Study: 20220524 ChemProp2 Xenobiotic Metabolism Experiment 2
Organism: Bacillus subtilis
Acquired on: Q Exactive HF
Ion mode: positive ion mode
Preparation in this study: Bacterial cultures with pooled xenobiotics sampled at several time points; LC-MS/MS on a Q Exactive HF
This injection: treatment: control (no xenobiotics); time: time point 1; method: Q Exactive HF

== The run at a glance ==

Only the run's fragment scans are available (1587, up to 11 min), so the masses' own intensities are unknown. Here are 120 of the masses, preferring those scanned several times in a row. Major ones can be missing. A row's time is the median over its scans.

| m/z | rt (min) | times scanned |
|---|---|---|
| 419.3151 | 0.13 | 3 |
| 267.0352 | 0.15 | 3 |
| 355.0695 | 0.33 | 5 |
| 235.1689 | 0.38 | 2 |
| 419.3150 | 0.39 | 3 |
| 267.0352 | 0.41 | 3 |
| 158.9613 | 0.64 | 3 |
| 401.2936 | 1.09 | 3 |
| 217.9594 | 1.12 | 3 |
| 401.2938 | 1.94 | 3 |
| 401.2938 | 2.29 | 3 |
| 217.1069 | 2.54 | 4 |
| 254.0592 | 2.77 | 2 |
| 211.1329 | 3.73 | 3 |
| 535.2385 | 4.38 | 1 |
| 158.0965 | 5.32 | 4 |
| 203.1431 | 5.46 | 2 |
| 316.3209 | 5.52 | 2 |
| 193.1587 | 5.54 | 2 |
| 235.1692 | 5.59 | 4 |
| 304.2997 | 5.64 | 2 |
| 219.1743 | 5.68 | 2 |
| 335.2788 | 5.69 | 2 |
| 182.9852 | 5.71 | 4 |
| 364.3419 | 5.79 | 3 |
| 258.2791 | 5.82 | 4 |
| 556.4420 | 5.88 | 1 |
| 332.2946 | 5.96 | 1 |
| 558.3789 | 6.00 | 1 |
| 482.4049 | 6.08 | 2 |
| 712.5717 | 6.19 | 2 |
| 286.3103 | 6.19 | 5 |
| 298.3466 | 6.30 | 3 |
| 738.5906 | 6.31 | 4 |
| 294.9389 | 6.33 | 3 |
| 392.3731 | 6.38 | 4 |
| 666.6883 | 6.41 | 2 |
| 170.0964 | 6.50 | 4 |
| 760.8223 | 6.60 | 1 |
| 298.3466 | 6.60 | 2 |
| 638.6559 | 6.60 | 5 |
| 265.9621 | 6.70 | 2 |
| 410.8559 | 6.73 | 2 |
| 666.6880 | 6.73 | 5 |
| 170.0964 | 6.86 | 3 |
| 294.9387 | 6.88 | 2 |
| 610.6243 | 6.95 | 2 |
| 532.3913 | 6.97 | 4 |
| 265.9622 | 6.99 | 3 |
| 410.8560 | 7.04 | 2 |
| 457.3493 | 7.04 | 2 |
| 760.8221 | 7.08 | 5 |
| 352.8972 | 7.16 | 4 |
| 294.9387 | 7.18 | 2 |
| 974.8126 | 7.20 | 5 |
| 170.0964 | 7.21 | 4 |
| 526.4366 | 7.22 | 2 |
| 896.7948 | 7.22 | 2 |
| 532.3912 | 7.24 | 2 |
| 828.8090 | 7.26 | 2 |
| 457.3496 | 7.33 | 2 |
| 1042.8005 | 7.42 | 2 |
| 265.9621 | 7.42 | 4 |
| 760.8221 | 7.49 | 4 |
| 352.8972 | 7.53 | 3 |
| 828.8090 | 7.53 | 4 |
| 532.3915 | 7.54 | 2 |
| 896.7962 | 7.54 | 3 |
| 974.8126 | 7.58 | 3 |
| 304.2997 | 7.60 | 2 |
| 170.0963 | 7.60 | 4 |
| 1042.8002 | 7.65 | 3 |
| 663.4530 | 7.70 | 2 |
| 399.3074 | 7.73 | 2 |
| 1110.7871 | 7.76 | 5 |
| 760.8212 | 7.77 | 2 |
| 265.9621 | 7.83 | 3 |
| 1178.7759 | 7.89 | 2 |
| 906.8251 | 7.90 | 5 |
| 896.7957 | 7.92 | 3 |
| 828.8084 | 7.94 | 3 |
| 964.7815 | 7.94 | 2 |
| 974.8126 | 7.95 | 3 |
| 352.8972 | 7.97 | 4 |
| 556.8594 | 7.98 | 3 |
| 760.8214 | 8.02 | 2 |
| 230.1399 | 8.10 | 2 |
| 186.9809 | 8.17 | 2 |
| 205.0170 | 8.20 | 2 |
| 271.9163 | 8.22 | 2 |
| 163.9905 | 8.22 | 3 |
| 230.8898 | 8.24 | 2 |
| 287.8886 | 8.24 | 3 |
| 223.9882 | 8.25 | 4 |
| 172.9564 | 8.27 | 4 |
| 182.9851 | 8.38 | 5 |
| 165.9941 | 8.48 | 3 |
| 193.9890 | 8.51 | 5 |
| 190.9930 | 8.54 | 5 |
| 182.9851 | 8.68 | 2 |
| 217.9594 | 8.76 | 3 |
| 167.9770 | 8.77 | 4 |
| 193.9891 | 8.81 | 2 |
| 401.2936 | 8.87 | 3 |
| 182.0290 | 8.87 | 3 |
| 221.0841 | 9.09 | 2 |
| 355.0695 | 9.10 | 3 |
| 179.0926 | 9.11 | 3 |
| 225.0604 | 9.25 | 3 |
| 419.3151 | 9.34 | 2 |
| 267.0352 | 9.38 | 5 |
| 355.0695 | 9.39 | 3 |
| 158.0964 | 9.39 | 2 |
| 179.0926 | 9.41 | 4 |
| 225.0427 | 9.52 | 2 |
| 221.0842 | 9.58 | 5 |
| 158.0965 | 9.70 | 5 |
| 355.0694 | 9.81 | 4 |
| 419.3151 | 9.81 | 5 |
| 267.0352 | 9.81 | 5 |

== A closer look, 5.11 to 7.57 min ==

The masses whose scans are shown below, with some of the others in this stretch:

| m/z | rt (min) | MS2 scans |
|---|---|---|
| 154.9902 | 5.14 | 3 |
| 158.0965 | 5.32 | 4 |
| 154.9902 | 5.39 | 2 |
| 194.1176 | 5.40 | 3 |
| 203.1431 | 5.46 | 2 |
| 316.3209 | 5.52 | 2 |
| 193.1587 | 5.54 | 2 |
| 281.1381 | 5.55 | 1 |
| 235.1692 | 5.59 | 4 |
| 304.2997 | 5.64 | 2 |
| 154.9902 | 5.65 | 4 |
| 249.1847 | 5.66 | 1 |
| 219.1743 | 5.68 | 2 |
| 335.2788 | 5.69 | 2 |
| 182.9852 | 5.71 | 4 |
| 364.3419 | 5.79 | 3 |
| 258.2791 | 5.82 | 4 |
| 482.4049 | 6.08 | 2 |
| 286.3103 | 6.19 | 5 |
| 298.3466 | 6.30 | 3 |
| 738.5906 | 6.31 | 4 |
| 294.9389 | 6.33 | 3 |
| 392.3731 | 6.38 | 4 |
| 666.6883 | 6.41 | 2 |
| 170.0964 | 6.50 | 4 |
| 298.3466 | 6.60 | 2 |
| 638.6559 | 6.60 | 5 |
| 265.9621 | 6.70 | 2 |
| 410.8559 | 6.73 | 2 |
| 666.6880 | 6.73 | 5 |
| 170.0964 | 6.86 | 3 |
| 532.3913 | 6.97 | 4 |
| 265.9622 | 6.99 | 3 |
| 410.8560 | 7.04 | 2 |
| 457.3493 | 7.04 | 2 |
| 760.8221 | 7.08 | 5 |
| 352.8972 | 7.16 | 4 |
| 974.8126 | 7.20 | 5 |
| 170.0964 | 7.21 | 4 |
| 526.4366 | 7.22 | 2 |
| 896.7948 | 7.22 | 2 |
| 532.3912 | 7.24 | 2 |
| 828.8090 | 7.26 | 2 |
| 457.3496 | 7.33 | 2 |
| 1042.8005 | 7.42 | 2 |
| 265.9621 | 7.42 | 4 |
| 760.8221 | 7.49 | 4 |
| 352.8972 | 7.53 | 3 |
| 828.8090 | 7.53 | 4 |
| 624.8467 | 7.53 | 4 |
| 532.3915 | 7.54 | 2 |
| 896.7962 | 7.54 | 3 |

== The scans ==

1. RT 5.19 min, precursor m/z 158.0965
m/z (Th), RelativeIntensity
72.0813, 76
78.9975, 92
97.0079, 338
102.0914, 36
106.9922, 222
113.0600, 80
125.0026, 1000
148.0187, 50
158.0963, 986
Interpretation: Formula: undetermined. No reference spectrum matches.

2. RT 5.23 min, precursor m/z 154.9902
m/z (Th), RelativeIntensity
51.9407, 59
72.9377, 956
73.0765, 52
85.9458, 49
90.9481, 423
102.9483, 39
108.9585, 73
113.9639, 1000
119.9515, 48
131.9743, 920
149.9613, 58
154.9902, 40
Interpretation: Likely inorganic or metal-containing ion. Estimated probability 0.80.

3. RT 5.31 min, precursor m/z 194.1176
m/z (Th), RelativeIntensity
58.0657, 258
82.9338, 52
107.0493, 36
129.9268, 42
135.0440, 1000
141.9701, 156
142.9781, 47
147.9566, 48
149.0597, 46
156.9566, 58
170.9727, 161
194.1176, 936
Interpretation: Composition C11H16NO2+; not identified further. A better scan would help confirm this. Estimated probability 0.98.
Assigned peaks: 58.0657 C3H8N+ | 135.0440 C8H7O2+ | 149.0597 C9H9O2+ | 194.1176 C11H16NO2+ (precursor)

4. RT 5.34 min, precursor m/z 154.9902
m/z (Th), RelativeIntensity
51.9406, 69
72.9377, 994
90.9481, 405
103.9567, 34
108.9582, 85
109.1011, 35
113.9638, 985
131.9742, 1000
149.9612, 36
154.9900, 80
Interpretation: Likely inorganic or metal-containing ion. Estimated probability 0.80.

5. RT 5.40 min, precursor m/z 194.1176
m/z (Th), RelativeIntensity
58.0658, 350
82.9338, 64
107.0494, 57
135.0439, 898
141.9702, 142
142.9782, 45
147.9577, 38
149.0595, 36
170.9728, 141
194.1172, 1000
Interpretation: [M]+ of C11H16NO2; best candidate, uncertain: (4-carboxyphenyl)methyl-trimethylazanium, C[N+](C)(C)Cc1ccc(C(=O)O)cc1. Estimated probability 0.56.
Assigned peaks: 58.0658 C3H8N+ | 107.0494 C7H7O+ | 135.0439 C8H7O2+ | 149.0595 C9H9O2+ | 194.1172 C11H16NO2+ (precursor)
Ranked candidates for C11H16NO2 [M]+: (4-carboxyphenyl)methyl-trimethylazanium, C[N+](C)(C)Cc1ccc(C(=O)O)cc1 56% | (3-carboxyphenyl)methyl-trimethylazanium, C[N+](C)(C)Cc1cccc(C(=O)O)c1 6% | something else 38%

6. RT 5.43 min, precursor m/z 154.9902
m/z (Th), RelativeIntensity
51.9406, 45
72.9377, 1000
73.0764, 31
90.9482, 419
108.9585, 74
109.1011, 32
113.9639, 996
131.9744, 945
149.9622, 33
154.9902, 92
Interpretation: Likely inorganic or metal-containing ion. Estimated probability 0.80.

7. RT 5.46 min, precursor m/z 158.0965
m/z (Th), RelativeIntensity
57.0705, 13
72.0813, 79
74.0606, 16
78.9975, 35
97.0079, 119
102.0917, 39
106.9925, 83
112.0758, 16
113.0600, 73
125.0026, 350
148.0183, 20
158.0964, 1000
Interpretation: Best ion formula, uncertain: C11H12N+. May be an in-source fragment.

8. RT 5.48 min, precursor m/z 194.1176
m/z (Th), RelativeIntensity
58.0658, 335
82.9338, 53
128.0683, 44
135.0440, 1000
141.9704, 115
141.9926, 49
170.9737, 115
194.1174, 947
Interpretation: [M]+ of C11H16NO2; best candidate, uncertain: (4-carboxyphenyl)methyl-trimethylazanium, C[N+](C)(C)Cc1ccc(C(=O)O)cc1. Estimated probability 0.56.
Assigned peaks: 58.0658 C3H8N+ | 135.0440 C8H7O2+ | 194.1174 C11H16NO2+ (precursor)
Ranked candidates for C11H16NO2 [M]+: (4-carboxyphenyl)methyl-trimethylazanium, C[N+](C)(C)Cc1ccc(C(=O)O)cc1 56% | (3-carboxyphenyl)methyl-trimethylazanium, C[N+](C)(C)Cc1cccc(C(=O)O)c1 6% | something else 38%

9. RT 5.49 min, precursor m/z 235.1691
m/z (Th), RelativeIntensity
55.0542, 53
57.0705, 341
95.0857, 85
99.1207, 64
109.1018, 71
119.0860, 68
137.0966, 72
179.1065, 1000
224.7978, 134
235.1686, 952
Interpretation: [M+H]+ of C15H22O2, probably 3,5-Ditert-butyl-4-hydroxybenzaldehyde, CC(C)(C)c1cc(C=O)cc(C(C)(C)C)c1O. Estimated probability 0.85.
Assigned peaks: 55.0542 C4H7+ | 57.0705 C4H9+ (piece *C(C)(C)C) | 95.0857 C7H11+ | 109.1018 C8H13+ | 119.0860 C9H11+ | 137.0966 C9H13O+ | 179.1065 C11H15O2+ (piece *c1cc(C=O)cc(C(C)(C)C)c1O) | 235.1686 C15H23O2+ (precursor)
Ranked candidates for C15H22O2 [M+H]+: 3,5-Ditert-butyl-4-hydroxybenzaldehyde, CC(C)(C)c1cc(C=O)cc(C(C)(C)C)c1O 85% | 3,5-Di-tert-butylsalicylaldehyde, CC(C)(C)c1cc(C=O)c(O)c(C(C)(C)C)c1 6% | something else 9%

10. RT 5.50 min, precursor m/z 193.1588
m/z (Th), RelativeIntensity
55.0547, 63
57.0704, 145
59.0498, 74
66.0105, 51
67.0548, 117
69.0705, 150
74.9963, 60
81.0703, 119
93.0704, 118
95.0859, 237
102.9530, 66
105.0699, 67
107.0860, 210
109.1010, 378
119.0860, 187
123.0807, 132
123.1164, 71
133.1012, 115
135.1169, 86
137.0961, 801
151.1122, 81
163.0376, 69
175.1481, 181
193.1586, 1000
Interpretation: C13H21O+; most likely C13H20O as [M+H]+. No structure assigned. Estimated probability 0.77.
Assigned peaks: 55.0547 C4H7+ | 57.0704 C4H9+ | 59.0498 C3H7O+ | 67.0548 C5H7+ | 69.0705 C5H9+ | 81.0703 C6H9+ | 93.0704 C7H9+ | 95.0859 C7H11+ | 105.0699 C8H9+ | 107.0860 C8H11+ | 109.1010 C8H13+ | 119.0860 C9H11+ | 123.0807 C8H11O+ | 123.1164 C9H15+ | 133.1012 C10H13+ | 135.1169 C10H15+ | 137.0961 C9H13O+ | 151.1122 C10H15O+ | 175.1481 C13H19+ | 193.1586 C13H21O+ (precursor)
Ranked candidates for C13H20O [M+H]+: beta-ionone, CC(=O)C=CC1=C(C)CCCC1(C)C 29% | 2-methyl-3-(2,6,6-trimethylcyclohex-2-en-1-yl)prop-2-enal, CC(C=O)=CC1C(C)=CCCC1(C)C 4% | 3a,6-dimethyl-6a-propan-2-yl-3,4-dihydro-1H-pentalen-2-one, CC1=CCC2(C)CC(=O)CC12C(C)C 4% | CC(C)=C1CCC2(C)CC(=O)CC12C 3% | something else 60%

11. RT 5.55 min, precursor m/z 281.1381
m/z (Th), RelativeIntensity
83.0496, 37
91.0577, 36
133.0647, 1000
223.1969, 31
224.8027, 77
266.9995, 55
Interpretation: Best ion formula, uncertain: C15H21O5+. Estimated probability 0.67.
Assigned peaks: 133.0647 C9H9O+

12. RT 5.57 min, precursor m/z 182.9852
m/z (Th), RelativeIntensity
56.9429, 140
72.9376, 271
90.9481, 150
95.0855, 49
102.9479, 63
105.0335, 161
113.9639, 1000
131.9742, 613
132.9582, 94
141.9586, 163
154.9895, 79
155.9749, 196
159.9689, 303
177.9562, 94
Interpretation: Likely inorganic or metal-containing ion. Estimated probability 0.80.

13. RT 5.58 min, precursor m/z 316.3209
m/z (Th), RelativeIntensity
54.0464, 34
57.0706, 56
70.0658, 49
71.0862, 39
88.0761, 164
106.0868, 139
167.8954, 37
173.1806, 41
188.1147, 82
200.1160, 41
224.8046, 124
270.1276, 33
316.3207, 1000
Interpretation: C19H42NO2+; most likely C19H41NO2 as [M+H]+. No structure assigned. Estimated probability 0.89.
Assigned peaks: 57.0706 C4H9+ | 70.0658 C4H8N+ | 71.0862 C5H11+ | 88.0761 C4H10NO+ | 106.0868 C4H12NO2+ | 316.3207 C19H42NO2+ (precursor)
Ranked candidates: 2-[2-hydroxyethyl(pentadecyl)amino]ethanol, CCCCCCCCCCCCCCCN(CCO)CCO as [M+H]+ 19% | FA 19:0, CCCCCCCCCCCCCCCCCCC(=O)O as [M+NH4]+ 19% | Methyl stearate, CCCCCCCCCCCCCCCCCC(=O)OC as [M+NH4]+ 11% | something else 51%

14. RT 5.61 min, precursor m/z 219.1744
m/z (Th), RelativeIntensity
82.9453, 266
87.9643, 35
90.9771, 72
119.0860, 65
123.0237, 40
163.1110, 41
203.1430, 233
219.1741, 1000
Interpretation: Composition C15H23O+; not identified further.

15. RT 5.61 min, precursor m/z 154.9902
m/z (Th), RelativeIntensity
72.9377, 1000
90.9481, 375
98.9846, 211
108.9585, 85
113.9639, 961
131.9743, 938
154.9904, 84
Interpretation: Likely inorganic or metal-containing ion. Estimated probability 0.80.

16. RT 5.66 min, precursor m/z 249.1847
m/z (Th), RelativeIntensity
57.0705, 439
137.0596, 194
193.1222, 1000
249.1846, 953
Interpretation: [M+H]+ of C16H24O2, probably 3',5'-Bis(tert-butyl)-4'-hydroxyacetophenone, CC(=O)c1cc(C(C)(C)C)c(O)c(C(C)(C)C)c1. Estimated probability 0.76.
Assigned peaks: 57.0705 C4H9+ (piece *C(C)(C)C) | 137.0596 C8H9O2+ | 193.1222 C12H17O2+ (piece *c1cc(C(C)=O)cc(C(C)(C)C)c1O) | 249.1846 C16H25O2+ (precursor)
Ranked candidates for C16H24O2 [M+H]+: 3',5'-Bis(tert-butyl)-4'-hydroxyacetophenone, CC(=O)c1cc(C(C)(C)C)c(O)c(C(C)(C)C)c1 76% | 1-(3,5-ditert-butyl-2-hydroxyphenyl)ethanone, CC(=O)c1cc(C(C)(C)C)cc(C(C)(C)C)c1O 3% | 7-tert-butyl-2,2,8-trimethyl-3,4-dihydrochromen-6-ol, Cc1c2c(cc(O)c1C(C)(C)C)CCC(C)(C)O2 3% | something else 18%

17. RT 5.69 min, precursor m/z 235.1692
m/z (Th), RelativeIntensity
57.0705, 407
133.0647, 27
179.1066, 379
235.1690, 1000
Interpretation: [M+H]+ of C15H22O2, probably 3,5-Ditert-butyl-4-hydroxybenzaldehyde, CC(C)(C)c1cc(C=O)cc(C(C)(C)C)c1O. Estimated probability 0.88.
Assigned peaks: 57.0705 C4H9+ (piece *C(C)(C)C) | 133.0647 C9H9O+ | 179.1066 C11H15O2+ (piece *c1cc(C=O)cc(C(C)(C)C)c1O) | 235.1690 C15H23O2+ (precursor)
Ranked candidates for C15H22O2 [M+H]+: 3,5-Ditert-butyl-4-hydroxybenzaldehyde, CC(C)(C)c1cc(C=O)cc(C(C)(C)C)c1O 88% | 3,5-Di-tert-butylsalicylaldehyde, CC(C)(C)c1cc(C=O)c(O)c(C(C)(C)C)c1 6% | something else 6%

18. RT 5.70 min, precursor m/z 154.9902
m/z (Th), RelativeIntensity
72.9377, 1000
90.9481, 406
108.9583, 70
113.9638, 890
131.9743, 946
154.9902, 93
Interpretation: Likely inorganic or metal-containing ion. Estimated probability 0.80.

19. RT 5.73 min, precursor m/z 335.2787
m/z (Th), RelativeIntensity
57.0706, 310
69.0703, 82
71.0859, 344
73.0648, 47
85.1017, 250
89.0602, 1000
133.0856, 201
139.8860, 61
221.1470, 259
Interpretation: Tentatively 2-[2-[2-(2-decoxyethoxy)ethoxy]ethoxy]ethanol, CCCCCCCCCCOCCOCCOCCOCCO or a related isomer (C18H38O5, [M+H]+). Estimated probability 0.67. Likely class: Organooxygen compounds.
Assigned peaks: 57.0706 C4H9+ | 69.0703 C5H9+ | 71.0859 C5H11+ | 73.0648 C4H9O+ | 85.1017 C6H13+

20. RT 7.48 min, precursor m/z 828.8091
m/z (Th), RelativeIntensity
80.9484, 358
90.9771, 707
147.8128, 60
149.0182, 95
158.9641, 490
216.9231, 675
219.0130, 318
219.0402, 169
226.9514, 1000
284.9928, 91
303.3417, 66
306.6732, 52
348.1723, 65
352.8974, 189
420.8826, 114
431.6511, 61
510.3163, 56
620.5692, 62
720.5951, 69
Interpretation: Likely salt cluster ion: C11H11O22ClNa13+. Estimated probability 0.81.

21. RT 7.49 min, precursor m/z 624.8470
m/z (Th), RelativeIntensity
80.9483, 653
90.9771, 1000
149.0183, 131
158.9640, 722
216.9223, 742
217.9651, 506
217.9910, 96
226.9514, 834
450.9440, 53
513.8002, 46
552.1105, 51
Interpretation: Likely inorganic or metal-containing ion. Estimated probability 0.80.

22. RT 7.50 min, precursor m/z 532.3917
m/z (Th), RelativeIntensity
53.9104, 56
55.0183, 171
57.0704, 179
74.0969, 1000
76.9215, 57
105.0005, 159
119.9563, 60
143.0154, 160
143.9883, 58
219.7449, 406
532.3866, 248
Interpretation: Fragments with one fitting formula: 74.0969 C4H12N+, 57.0704 C4H9+, 55.0183 C3H3O+. Formula: undetermined. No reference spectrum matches.

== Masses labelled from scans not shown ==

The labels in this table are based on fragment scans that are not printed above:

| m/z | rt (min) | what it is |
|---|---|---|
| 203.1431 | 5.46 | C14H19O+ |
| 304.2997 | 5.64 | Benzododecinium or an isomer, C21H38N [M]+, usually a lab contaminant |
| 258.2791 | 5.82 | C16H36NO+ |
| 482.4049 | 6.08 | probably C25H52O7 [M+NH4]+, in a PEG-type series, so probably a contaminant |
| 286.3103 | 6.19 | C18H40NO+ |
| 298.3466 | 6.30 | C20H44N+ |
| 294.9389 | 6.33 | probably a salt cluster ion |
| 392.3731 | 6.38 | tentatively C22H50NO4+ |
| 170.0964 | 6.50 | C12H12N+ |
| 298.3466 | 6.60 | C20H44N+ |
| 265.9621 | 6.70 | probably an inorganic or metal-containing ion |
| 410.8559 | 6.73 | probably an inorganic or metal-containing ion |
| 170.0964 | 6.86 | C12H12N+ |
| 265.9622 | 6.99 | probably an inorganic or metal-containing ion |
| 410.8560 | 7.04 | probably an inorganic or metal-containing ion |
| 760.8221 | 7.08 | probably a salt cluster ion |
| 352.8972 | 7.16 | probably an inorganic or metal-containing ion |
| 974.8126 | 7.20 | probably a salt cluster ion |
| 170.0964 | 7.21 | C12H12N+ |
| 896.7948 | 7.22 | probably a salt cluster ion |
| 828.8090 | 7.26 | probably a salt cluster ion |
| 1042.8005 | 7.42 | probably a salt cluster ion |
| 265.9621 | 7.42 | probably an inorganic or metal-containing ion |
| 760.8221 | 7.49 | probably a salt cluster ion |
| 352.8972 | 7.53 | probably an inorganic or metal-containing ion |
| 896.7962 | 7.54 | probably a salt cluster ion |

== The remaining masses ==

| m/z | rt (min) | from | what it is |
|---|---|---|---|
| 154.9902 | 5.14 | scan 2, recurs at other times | probably an inorganic or metal-containing ion (perhaps background, or a peak's tail) |
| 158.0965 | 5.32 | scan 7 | tentatively C11H12N+ |
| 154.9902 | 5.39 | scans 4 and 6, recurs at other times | probably an inorganic or metal-containing ion (perhaps background, or a peak's tail) |
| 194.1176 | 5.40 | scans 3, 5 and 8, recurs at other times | tentatively (4-carboxyphenyl)methyl-trimethylazanium, C11H16NO2 [M]+, usually a lab contaminant (perhaps background, or a peak's tail) |
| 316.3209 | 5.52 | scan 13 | probably C19H41NO2 [M+H]+ |
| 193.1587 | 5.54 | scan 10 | probably C13H20O [M+H]+ |
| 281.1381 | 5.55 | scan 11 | tentatively C15H21O5+ |
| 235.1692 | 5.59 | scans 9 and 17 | likely 3,5-Ditert-butyl-4-hydroxybenzaldehyde, C15H22O2 [M+H]+, usually a lab contaminant |
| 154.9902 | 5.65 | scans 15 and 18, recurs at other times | probably an inorganic or metal-containing ion (perhaps background, or a peak's tail) |
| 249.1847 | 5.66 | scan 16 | likely 3',5'-Bis(tert-butyl)-4'-hydroxyacetophenone, C16H24O2 [M+H]+, usually a lab contaminant |
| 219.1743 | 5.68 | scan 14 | probably C15H23O+ |
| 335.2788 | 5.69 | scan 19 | tentatively 2-[2-[2-(2-decoxyethoxy)ethoxy]ethoxy]ethanol or an isomer, C18H38O5 [M+H]+, usually a lab contaminant |
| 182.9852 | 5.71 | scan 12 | probably an inorganic or metal-containing ion |
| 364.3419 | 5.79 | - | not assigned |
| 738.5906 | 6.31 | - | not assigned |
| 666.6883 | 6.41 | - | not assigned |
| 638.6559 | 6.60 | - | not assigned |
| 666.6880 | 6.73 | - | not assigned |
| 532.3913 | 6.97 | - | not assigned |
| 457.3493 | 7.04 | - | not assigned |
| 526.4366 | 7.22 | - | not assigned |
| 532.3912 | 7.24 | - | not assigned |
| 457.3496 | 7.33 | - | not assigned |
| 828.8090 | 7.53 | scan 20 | probably a salt cluster ion |
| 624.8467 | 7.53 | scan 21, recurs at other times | probably an inorganic or metal-containing ion (perhaps background, or a peak's tail) |
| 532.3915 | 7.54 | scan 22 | not assigned |